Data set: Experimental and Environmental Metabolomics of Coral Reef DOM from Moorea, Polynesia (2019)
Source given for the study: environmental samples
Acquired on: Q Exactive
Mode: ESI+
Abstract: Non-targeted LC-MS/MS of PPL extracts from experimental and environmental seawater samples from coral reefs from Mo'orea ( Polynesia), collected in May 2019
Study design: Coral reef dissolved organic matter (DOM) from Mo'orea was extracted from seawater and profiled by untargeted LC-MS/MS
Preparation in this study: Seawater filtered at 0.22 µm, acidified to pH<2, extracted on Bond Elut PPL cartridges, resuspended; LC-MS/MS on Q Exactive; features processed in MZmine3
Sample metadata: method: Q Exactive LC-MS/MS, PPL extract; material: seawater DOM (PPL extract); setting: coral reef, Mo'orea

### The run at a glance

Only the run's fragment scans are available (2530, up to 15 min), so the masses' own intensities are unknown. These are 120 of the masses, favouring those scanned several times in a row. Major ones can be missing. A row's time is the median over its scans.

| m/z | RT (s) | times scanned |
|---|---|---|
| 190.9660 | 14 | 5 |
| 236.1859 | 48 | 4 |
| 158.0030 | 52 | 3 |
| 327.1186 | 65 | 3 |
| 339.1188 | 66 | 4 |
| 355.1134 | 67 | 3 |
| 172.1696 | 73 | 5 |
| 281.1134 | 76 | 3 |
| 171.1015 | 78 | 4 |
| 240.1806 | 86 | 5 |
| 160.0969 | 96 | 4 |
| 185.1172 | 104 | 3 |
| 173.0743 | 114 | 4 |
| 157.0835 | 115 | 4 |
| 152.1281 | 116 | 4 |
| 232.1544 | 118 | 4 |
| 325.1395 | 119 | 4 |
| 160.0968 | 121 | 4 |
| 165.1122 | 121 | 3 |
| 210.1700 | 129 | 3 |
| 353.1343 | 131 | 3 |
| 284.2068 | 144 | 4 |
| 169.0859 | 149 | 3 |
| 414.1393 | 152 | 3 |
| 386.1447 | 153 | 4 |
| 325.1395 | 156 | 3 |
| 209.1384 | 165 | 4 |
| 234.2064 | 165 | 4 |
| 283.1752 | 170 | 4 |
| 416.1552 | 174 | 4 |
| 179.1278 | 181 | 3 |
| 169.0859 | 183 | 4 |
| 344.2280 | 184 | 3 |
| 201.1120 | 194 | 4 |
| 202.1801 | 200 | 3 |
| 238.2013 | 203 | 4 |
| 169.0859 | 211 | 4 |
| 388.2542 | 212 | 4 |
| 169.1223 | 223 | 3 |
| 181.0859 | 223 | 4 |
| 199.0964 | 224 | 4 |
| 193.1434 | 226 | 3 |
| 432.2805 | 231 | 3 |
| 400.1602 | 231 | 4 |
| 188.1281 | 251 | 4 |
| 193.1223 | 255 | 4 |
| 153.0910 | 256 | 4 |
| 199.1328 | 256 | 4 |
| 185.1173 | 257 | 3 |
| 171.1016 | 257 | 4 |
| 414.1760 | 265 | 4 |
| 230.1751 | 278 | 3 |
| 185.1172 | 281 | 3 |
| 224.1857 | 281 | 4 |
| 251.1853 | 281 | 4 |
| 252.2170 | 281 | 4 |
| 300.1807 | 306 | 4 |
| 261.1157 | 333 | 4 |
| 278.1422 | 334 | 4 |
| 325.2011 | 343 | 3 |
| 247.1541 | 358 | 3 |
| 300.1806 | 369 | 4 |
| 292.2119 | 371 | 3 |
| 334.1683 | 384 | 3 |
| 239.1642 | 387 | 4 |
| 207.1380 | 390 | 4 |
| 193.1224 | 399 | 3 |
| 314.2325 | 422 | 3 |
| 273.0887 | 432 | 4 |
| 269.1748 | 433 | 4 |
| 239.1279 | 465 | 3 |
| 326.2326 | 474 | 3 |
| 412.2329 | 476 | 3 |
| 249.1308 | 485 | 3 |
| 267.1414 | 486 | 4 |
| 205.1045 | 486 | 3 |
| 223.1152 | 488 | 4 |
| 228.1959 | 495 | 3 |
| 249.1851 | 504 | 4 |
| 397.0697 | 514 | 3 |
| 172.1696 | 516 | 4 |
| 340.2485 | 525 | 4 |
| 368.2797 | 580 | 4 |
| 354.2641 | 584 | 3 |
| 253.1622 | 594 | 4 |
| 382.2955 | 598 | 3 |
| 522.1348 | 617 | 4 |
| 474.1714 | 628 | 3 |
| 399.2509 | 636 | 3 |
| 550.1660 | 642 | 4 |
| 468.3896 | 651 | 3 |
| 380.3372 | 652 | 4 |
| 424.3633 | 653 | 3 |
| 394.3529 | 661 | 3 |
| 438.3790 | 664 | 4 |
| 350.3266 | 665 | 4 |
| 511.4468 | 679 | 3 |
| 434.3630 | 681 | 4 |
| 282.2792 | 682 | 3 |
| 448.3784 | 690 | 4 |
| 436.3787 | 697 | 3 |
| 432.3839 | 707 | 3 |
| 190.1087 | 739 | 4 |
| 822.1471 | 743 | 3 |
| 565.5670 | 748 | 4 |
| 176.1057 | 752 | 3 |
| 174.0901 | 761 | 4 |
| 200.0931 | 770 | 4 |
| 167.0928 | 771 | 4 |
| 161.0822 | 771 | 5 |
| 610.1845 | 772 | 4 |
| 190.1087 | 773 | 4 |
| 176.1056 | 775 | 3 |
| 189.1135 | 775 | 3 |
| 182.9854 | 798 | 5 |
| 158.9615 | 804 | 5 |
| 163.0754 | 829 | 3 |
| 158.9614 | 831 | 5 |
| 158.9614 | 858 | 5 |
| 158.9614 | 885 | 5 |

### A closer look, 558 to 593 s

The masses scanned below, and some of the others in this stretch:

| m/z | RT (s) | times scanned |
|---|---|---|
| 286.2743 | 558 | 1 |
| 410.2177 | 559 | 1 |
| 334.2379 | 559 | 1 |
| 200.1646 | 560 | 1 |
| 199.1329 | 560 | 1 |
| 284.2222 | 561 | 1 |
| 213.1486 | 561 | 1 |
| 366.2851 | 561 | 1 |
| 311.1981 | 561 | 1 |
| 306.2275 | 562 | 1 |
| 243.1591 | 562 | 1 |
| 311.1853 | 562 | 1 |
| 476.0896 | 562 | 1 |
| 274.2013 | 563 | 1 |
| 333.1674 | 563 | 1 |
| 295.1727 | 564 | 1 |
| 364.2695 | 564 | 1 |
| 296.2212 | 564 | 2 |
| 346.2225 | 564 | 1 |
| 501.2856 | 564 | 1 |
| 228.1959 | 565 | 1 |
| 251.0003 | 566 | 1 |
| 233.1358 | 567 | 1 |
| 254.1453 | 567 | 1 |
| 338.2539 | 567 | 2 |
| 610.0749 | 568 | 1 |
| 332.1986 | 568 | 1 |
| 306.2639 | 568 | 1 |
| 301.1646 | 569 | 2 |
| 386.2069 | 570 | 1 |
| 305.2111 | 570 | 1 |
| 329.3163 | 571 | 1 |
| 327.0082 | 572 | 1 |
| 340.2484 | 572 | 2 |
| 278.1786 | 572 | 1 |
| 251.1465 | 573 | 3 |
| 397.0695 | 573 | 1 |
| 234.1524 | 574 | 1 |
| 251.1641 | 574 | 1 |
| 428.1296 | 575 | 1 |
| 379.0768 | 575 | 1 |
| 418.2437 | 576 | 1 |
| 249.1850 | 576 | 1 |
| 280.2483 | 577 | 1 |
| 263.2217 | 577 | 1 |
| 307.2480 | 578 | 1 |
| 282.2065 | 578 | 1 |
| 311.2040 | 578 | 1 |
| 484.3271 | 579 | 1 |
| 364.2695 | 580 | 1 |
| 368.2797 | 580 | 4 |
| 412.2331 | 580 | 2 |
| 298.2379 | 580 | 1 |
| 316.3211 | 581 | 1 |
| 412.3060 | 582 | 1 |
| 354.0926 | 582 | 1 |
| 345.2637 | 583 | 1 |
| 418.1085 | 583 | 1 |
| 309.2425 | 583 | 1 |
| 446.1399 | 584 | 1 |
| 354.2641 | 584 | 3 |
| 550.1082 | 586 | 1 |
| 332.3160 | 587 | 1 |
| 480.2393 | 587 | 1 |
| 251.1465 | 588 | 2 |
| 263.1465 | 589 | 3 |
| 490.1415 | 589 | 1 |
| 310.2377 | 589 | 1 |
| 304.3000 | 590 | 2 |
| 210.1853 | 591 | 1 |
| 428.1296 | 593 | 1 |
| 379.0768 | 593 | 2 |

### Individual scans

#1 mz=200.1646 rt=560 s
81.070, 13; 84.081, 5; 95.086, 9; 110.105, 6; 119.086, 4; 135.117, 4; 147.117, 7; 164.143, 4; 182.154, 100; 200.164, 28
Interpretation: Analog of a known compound (CCCC(C)CC(CN)CC(=O)O); mass difference +12.0000, +C. So [M+H]+ of C11H21NO2. The link is tentative.
Peaks:
81.070: C6H9+
95.086: C7H11+
119.086: C9H11+
135.117: C10H15+
147.117: C11H15+ (loss of 2 H2O + NH3)
164.143: C11H18N+ (loss of 2 H2O)
182.154: C11H20NO+ (loss of H2O)
200.164: C11H22NO2+ precursor

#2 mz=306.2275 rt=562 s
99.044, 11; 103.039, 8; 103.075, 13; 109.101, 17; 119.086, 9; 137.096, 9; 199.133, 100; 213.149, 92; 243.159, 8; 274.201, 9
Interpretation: The ion is C15H32NO5+. This ion alone may not settle the call. (p = 0.93).
Peaks:
99.044: C5H7O2+
103.039: C4H7O3+
103.075: C5H11O2+
109.101: C8H13+
119.086: C9H11+
137.096: C9H13O+
213.149: C12H21O3+
243.159: C13H23O4+
274.201: C14H28NO4+ (loss of CH4O)

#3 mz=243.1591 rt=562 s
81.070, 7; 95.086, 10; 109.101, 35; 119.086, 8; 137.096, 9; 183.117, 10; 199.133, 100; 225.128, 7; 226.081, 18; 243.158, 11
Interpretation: Tentative composition C13H23O4+. (p = 0.85).
Peaks:
81.070: C6H9+
95.086: C7H11+
109.101: C8H13+
119.086: C9H11+
137.096: C9H13O+
199.133: C11H19O3+ (loss of C2H4O)
243.158: C13H23O4+ precursor

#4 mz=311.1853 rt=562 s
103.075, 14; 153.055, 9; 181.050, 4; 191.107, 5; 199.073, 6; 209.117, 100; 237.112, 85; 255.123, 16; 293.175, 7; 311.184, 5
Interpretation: Ion C17H27O5+, likely [M+H]+ of C17H26O5; structure open. (p = 0.83).
Peaks:
103.075: C5H11O2+
153.055: C8H9O3+
181.050: C9H9O4+
191.107: C12H15O2+
209.117: C12H17O3+
237.112: C13H17O4+ (loss of C4H10O)
255.123: C13H19O5+ (loss of C4H8)
293.175: C17H25O4+ (loss of H2O)
311.184: C17H27O5+ precursor

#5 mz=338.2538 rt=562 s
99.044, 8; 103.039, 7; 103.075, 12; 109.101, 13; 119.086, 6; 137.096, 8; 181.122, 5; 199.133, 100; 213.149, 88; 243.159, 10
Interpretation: Ion C16H36NO6+, likely [M+NH4]+ of C16H32O6; structure open. Much of the strong signal is not assigned to this ion.

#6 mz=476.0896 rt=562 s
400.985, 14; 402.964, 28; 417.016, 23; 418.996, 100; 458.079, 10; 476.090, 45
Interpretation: Precursor loses H2O to 458.079, C3H9N to 417.016. No confident formula. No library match.

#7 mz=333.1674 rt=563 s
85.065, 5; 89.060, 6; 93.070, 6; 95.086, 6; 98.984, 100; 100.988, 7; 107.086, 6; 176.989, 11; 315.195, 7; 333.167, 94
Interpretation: Elutes with scan 4, and the two masses fit one molecule, C17H26O5, as [M+H]+ there and [M+Na]+ here. The ion is then C17H26NaO5+.
Peaks:
85.065: C5H9O+
93.070: C7H9+
95.086: C7H11+
107.086: C8H11+
333.167: C17H26NaO5+ precursor

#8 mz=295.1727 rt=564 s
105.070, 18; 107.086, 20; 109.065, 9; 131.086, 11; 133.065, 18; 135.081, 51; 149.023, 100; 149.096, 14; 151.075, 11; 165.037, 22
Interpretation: Tentative composition C17H27O2S+. A better scan would help confirm this. (p = 0.78).
Peaks:
105.070: C8H9+
107.086: C8H11+
109.065: C7H9O+
131.086: C10H11+
133.065: C9H9O+
135.081: C9H11O+
149.096: C10H13O+
151.075: C9H11O2+
165.037: C9H9OS+

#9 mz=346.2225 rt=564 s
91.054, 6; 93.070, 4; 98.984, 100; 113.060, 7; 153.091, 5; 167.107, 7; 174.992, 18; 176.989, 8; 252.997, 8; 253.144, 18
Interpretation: The ion is C17H32NO6+. A better scan would help confirm this. Much of the strong signal is not assigned to this ion.

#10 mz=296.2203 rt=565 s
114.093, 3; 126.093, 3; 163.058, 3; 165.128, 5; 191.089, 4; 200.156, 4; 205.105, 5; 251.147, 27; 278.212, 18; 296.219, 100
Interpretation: Small ions: 165.128 C11H17O+. No confident formula. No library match.

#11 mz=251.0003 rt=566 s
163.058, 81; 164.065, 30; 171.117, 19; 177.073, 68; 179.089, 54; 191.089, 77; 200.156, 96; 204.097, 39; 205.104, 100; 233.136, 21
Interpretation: Ion C6H14Cl2O4P+, likely [M+H]+ of C6H13Cl2O4P; structure open. Much of the strong signal is not assigned to this ion.

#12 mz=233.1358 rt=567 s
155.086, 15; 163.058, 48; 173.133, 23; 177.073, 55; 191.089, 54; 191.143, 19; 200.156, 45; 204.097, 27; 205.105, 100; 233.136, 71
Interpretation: Precursor loses C2H4 to 205.105, C3H6 to 191.089, C4H8 to 177.073. Formula candidates: C15H21S+, score 0.74. If C15H21S+: fragments: 205.105 C13H17S+, 191.089 C12H15S+, 177.073 C11H13S+, 173.133 C13H17+, 163.058 C10H11S+, 155.086 C12H11+. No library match.

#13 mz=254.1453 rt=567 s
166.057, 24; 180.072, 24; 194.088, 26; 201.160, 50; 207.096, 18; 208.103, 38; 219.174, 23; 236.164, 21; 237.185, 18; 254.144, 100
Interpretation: Precursor loses C2H6O to 208.103. No confident formula. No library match.

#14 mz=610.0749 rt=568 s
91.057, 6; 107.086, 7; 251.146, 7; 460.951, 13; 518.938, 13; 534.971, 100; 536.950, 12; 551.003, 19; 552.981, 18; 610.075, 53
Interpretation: Precursor loses C3H9N to 551.003. Small ions: 107.086 C8H11+. No confident formula. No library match.

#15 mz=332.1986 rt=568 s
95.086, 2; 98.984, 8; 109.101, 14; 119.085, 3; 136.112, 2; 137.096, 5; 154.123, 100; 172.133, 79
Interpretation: Tentative composition C18H31KNO2+. This ion alone may not settle the call. (p = 0.54).
Peaks:
98.984: C2H4KO2+
109.101: C8H13+
137.096: C9H13O+
154.123: C9H16NO+
172.133: C9H18NO2+

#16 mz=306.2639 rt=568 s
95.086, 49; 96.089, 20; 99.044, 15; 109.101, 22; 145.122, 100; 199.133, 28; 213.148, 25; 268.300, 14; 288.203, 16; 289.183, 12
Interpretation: Tentative composition C16H36NO4+. A better scan would help confirm this. (p = 0.74).
Peaks:
95.086: C7H11+
99.044: C5H7O2+
109.101: C8H13+
145.122: C8H17O2+

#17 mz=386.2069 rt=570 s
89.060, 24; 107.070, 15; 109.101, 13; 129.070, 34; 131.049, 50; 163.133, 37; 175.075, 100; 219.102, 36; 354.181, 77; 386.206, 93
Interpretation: Precursor loses CH4O to 354.181. Small ions: 163.133 C8H19O3+, 129.070 C10H9+, 109.101 C8H13+, 107.070 C4H11O3+, 89.060 C4H9O2+. Formula candidates: C21H28N3O4+, score 0.14. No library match.

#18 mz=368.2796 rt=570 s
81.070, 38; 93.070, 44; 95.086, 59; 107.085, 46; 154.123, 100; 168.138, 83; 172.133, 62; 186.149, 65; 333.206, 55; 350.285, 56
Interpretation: Tentative composition C21H38NO4+. (p = 0.84).
Peaks:
81.070: C6H9+
93.070: C7H9+
95.086: C7H11+
107.085: C8H11+
154.123: C9H16NO+
168.138: C10H18NO+
172.133: C9H18NO2+
186.149: C10H20NO2+

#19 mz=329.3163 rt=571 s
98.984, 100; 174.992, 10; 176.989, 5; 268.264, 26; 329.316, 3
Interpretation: Ion C19H41N2O2+, likely [M+H]+ of C19H40N2O2; structure open. Much of the strong signal is not assigned to this ion.

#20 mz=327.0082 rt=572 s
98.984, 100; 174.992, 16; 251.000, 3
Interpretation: Tentative composition C9H19Cl3O4P+. (p = 0.80).
Ranked candidates for C9H18Cl3O4P [M+H]+:
0.39 Tris(2-chloropropyl) phosphate, CC(Cl)COP(=O)(OCC(C)Cl)OCC(C)Cl
0.17 Tris(1-chloro-2-propyl)phosphate, CC(CCl)OP(=O)(OC(C)CCl)OC(C)CCl
0.06 bis(1-chloropropan-2-yl) 2-chloropropyl phosphate, CC(Cl)COP(=O)(OC(C)CCl)OC(C)CCl
0.04 1-chloropropan-2-yl bis(2-chloropropyl) phosphate, CC(Cl)COP(=O)(OCC(C)Cl)OC(C)CCl
0.04 Tris(3-chloropropyl) phosphate, O=P(OCCCCl)(OCCCCl)OCCCCl
0.30 other

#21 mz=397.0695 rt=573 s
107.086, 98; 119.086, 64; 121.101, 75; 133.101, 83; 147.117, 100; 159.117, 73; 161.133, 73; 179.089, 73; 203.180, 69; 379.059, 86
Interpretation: Precursor loses H2O to 379.059. Small ions: 161.133 C12H17+, 159.117 C12H15+, 147.117 C11H15+, 133.101 C10H13+, 119.086 C9H11+, 107.086 C8H11+. Formula candidates: C16H22BrN4OS+, score 0.39; C16H17N2O8S+, score 0.15. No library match.

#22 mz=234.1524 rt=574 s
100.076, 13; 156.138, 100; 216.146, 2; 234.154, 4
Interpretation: Tentative composition C11H24NO2S+. (p = 0.57).
Peaks:
100.076: C5H10NO+
156.138: C9H18NO+ (loss of C2H6OS)
234.154: C11H24NO2S+ precursor

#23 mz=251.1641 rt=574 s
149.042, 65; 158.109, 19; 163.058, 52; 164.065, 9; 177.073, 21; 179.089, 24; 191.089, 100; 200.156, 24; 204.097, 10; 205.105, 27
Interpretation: Tentative composition C15H23O3+. A better scan would help confirm this. Much of the strong signal is not assigned to this ion.

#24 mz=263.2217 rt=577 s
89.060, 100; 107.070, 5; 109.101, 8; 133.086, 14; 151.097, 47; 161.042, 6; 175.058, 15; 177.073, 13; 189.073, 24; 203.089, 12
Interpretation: Tentatively 2-[2-(2-octoxyethoxy)ethoxy]ethanol, CCCCCCCCOCCOCCOCCO or a related isomer (C14H30O4, [M+H]+). (p = 0.50). Likely class: Organooxygen compounds.
Ranked candidates for C14H30O4 [M+H]+:
0.14 2-[2-(2-octoxyethoxy)ethoxy]ethanol, CCCCCCCCOCCOCCOCCO
0.86 other
Peaks:
107.070: C4H11O3+
109.101: C8H13+
151.097: C6H15O4+

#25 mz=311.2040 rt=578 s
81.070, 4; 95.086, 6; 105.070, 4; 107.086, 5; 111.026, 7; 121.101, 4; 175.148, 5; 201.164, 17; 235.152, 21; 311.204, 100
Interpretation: Level 4: C18H31O2S+.
Peaks:
81.070: C6H9+
95.086: C7H11+
105.070: C8H9+
107.086: C8H11+
111.026: C6H7S+
175.148: C13H19+
201.164: C15H21+
235.152: C15H23S+ (loss of C3H8O2)
311.204: C18H31O2S+ precursor

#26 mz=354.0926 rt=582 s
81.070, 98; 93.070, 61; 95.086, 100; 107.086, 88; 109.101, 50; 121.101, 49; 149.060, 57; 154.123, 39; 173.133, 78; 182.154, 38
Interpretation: Small ions: 109.101 C8H13+, 107.086 C8H11+, 95.086 C7H11+, 93.070 C7H9+, 81.070 C6H9+. Formula candidates: C17H21ClNO3S+, score 0.34. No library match.

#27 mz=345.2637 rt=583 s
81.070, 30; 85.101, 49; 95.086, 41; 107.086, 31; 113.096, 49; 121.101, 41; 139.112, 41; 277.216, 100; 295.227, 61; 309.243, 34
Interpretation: Tentatively the lipid FA 18:1;O3 methyl ester (C19H36O5, [M+H]+). (p = 0.54).
Peaks:
81.070: C6H9+
85.101: C6H13+
95.086: C7H11+
107.086: C8H11+
113.096: C7H13O+
139.112: C9H15O+
277.216: C18H29O2+
295.227: C18H31O3+
309.243: C19H33O3+ (loss of 2 H2O)

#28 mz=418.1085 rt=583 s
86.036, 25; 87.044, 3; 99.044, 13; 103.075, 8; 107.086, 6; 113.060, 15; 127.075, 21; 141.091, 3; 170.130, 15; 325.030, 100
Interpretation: Small ions: 127.075 C7H11O2+, 113.060 C6H9O2+, 107.086 C8H11+, 103.075 C5H11O2+, 99.044 C5H7O2+. Formula candidates: C11H26NNaO12P+, score 0.09. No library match.

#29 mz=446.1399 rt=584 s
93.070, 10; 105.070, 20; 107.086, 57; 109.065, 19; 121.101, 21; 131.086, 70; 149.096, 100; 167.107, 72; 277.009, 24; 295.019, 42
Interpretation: Small ions: 167.107 C10H15O2+, 149.096 C10H13O+, 131.086 C10H11+, 109.065 C7H9O+, 107.086 C8H11+, 105.070 C8H9+, 93.070 C7H9+. Formula candidates: C26H21FNO5+, score 0.14; C29H20NO4+, score 0.09. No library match.

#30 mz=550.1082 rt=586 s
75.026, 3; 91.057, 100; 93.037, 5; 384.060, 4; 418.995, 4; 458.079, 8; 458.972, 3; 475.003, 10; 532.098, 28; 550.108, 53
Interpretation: Precursor loses H2O to 532.098. Formula candidates: C17H28NO17S+, score 0.11. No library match.

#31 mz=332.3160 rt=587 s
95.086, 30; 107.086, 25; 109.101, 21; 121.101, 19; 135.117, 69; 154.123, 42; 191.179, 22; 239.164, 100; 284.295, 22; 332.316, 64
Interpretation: Tentative composition C19H42NO3+. A better scan would help confirm this. (p = 0.69).
Peaks:
95.086: C7H11+
107.086: C8H11+
109.101: C8H13+
135.117: C10H15+
154.123: C9H16NO+
284.295: C18H38NO+ (loss of CH4O2)
332.316: C19H42NO3+ precursor

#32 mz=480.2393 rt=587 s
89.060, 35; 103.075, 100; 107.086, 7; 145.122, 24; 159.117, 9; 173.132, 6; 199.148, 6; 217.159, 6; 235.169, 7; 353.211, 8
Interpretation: Small ions: 173.132 C13H17+, 159.117 C12H15+, 145.122 C8H17O2+, 107.086 C8H11+, 103.075 C5H11O2+, 89.060 C4H9O2+. Formula candidates: C28H34NO6+, score 0.15. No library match.

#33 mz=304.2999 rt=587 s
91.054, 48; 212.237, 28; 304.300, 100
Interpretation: [M]+ of C21H38N: Benzododecinium, CCCCCCCCCCCC[N+](C)(C)Cc1ccccc1, or an isomer much like it. (p = 0.97). Likely class: Benzene and substituted derivatives.
Peaks:
91.054: C7H7+
212.237: C14H30N+ (loss of C7H8)
304.300: C21H38N+ precursor

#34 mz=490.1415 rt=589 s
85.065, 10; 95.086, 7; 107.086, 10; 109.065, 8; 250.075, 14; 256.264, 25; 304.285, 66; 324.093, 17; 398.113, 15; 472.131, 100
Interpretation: Precursor loses H2O to 472.131. Small ions: 109.065 C7H9O+, 107.086 C8H11+, 95.086 C7H11+, 85.065 C5H9O+. No confident formula. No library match.

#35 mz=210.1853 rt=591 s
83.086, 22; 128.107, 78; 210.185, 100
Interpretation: Ion C13H24NO+, likely [M+H]+ of C13H23NO; structure open. (p = 0.97).
Ranked candidates for C13H23NO [M+H]+:
0.40 N,N-dicyclohexylformamide, O=CN(C1CCCCC1)C1CCCCC1
0.07 N-cyclohexylcyclohexanecarboxamide, O=C(NC1CCCCC1)C1CCCCC1
0.53 other
Peaks:
83.086: C6H11+
128.107: C7H14NO+ (loss of C6H10)
210.185: C13H24NO+ precursor

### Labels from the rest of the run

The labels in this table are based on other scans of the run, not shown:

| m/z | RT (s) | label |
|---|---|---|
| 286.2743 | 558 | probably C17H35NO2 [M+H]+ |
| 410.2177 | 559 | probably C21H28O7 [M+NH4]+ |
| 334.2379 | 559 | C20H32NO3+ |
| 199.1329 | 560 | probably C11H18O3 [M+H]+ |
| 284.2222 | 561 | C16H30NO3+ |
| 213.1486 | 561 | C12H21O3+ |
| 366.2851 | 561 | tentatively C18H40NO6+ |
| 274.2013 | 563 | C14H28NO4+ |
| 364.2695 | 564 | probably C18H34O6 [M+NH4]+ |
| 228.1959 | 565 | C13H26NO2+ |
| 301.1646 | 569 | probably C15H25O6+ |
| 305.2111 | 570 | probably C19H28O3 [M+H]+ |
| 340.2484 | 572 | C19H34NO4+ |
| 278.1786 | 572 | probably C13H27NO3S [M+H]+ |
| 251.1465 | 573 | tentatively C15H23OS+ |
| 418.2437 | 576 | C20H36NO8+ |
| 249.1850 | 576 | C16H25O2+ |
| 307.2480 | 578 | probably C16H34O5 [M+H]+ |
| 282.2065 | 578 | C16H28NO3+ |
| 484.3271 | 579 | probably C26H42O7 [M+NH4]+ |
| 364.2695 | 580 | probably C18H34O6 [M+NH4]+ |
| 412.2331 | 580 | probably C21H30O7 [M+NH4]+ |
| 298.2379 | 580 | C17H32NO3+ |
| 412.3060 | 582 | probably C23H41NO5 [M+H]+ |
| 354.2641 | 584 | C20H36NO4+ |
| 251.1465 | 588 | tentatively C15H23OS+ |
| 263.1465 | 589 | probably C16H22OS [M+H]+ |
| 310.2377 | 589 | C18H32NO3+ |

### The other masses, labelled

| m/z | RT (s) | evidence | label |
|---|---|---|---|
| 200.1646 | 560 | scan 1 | probably C11H21NO2 [M+H]+ |
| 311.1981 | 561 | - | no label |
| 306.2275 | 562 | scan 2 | probably C15H32NO5+ |
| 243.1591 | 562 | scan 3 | tentatively C13H23O4+ |
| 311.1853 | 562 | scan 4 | probably C17H26O5 [M+H]+ |
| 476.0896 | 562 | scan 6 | no label |
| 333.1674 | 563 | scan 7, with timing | probably [M+Na]+ of the molecule that gives 311.1853 (C17H26O5) |
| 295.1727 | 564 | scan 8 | tentatively C17H27O2S+ |
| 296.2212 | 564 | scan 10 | no label |
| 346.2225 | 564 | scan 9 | probably C17H32NO6+ (the spectrum may be mixed) |
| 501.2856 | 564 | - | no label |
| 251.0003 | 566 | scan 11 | probably C6H13Cl2O4P [M+H]+ (the spectrum may be mixed) |
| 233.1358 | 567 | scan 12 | no label |
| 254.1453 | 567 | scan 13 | no label |
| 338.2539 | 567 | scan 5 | probably C16H32O6 [M+NH4]+ (the spectrum may be mixed) |
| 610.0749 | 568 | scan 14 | no label |
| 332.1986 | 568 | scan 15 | tentatively C18H31KNO2+ |
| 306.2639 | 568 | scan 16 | tentatively C16H36NO4+ |
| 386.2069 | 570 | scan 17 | no label |
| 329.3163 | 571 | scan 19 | probably C19H40N2O2 [M+H]+ (the spectrum may be mixed) |
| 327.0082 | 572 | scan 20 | tentatively C9H19Cl3O4P+ |
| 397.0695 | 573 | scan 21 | no label |
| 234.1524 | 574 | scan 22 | tentatively C11H24NO2S+ |
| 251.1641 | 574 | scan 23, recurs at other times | tentatively C15H23O3+ (the spectrum may be mixed) (perhaps background, or a peak's tail) |
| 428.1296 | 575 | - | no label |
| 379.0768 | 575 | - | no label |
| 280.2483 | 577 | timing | probably [M+NH4]+ of the molecule that gives 263.2217 (tentatively 2-[2-(2-octoxyethoxy)ethoxy]ethanol or an isomer), usually a lab contaminant |
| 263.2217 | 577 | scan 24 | tentatively 2-[2-(2-octoxyethoxy)ethoxy]ethanol or an isomer, C14H30O4 [M+H]+, usually a lab contaminant |
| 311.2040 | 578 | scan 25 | C18H31O2S+ |
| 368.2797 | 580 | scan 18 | tentatively C21H38NO4+ |
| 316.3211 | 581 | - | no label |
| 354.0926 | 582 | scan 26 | no label |
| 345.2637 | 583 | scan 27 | tentatively FA 18:1;O3 methyl ester, C19H36O5 [M+H]+ |
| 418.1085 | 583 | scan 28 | no label |
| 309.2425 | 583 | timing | probably [M+H-2H2O]+ of the molecule that gives 345.2637 (tentatively FA 18:1;O3 methyl ester) |
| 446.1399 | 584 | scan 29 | no label |
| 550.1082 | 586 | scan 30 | no label |
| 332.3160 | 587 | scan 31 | tentatively C19H42NO3+ |
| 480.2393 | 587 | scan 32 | no label |
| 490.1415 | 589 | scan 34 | no label |
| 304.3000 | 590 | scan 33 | Benzododecinium or an isomer, C21H38N [M]+, usually a lab contaminant |
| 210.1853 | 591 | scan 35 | probably C13H23NO [M+H]+ |
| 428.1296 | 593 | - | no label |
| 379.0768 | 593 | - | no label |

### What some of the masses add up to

- At 562 s, 2 masses probably come from one molecule, C17H26O5: 311.1853 [M+H]+ and 333.1674 [M+Na]+.
- At 577 s, 2 masses probably come from one molecule, tentatively 2-[2-(2-octoxyethoxy)ethoxy]ethanol or an isomer (C14H30O4), usually a lab contaminant: 263.2217 [M+H]+ and 280.2483 [M+NH4]+.
- At 583 s, 2 masses probably come from one molecule, tentatively FA 18:1;O3 methyl ester (C19H36O5): 345.2637 [M+H]+ and 309.2425 [M+H-2H2O]+.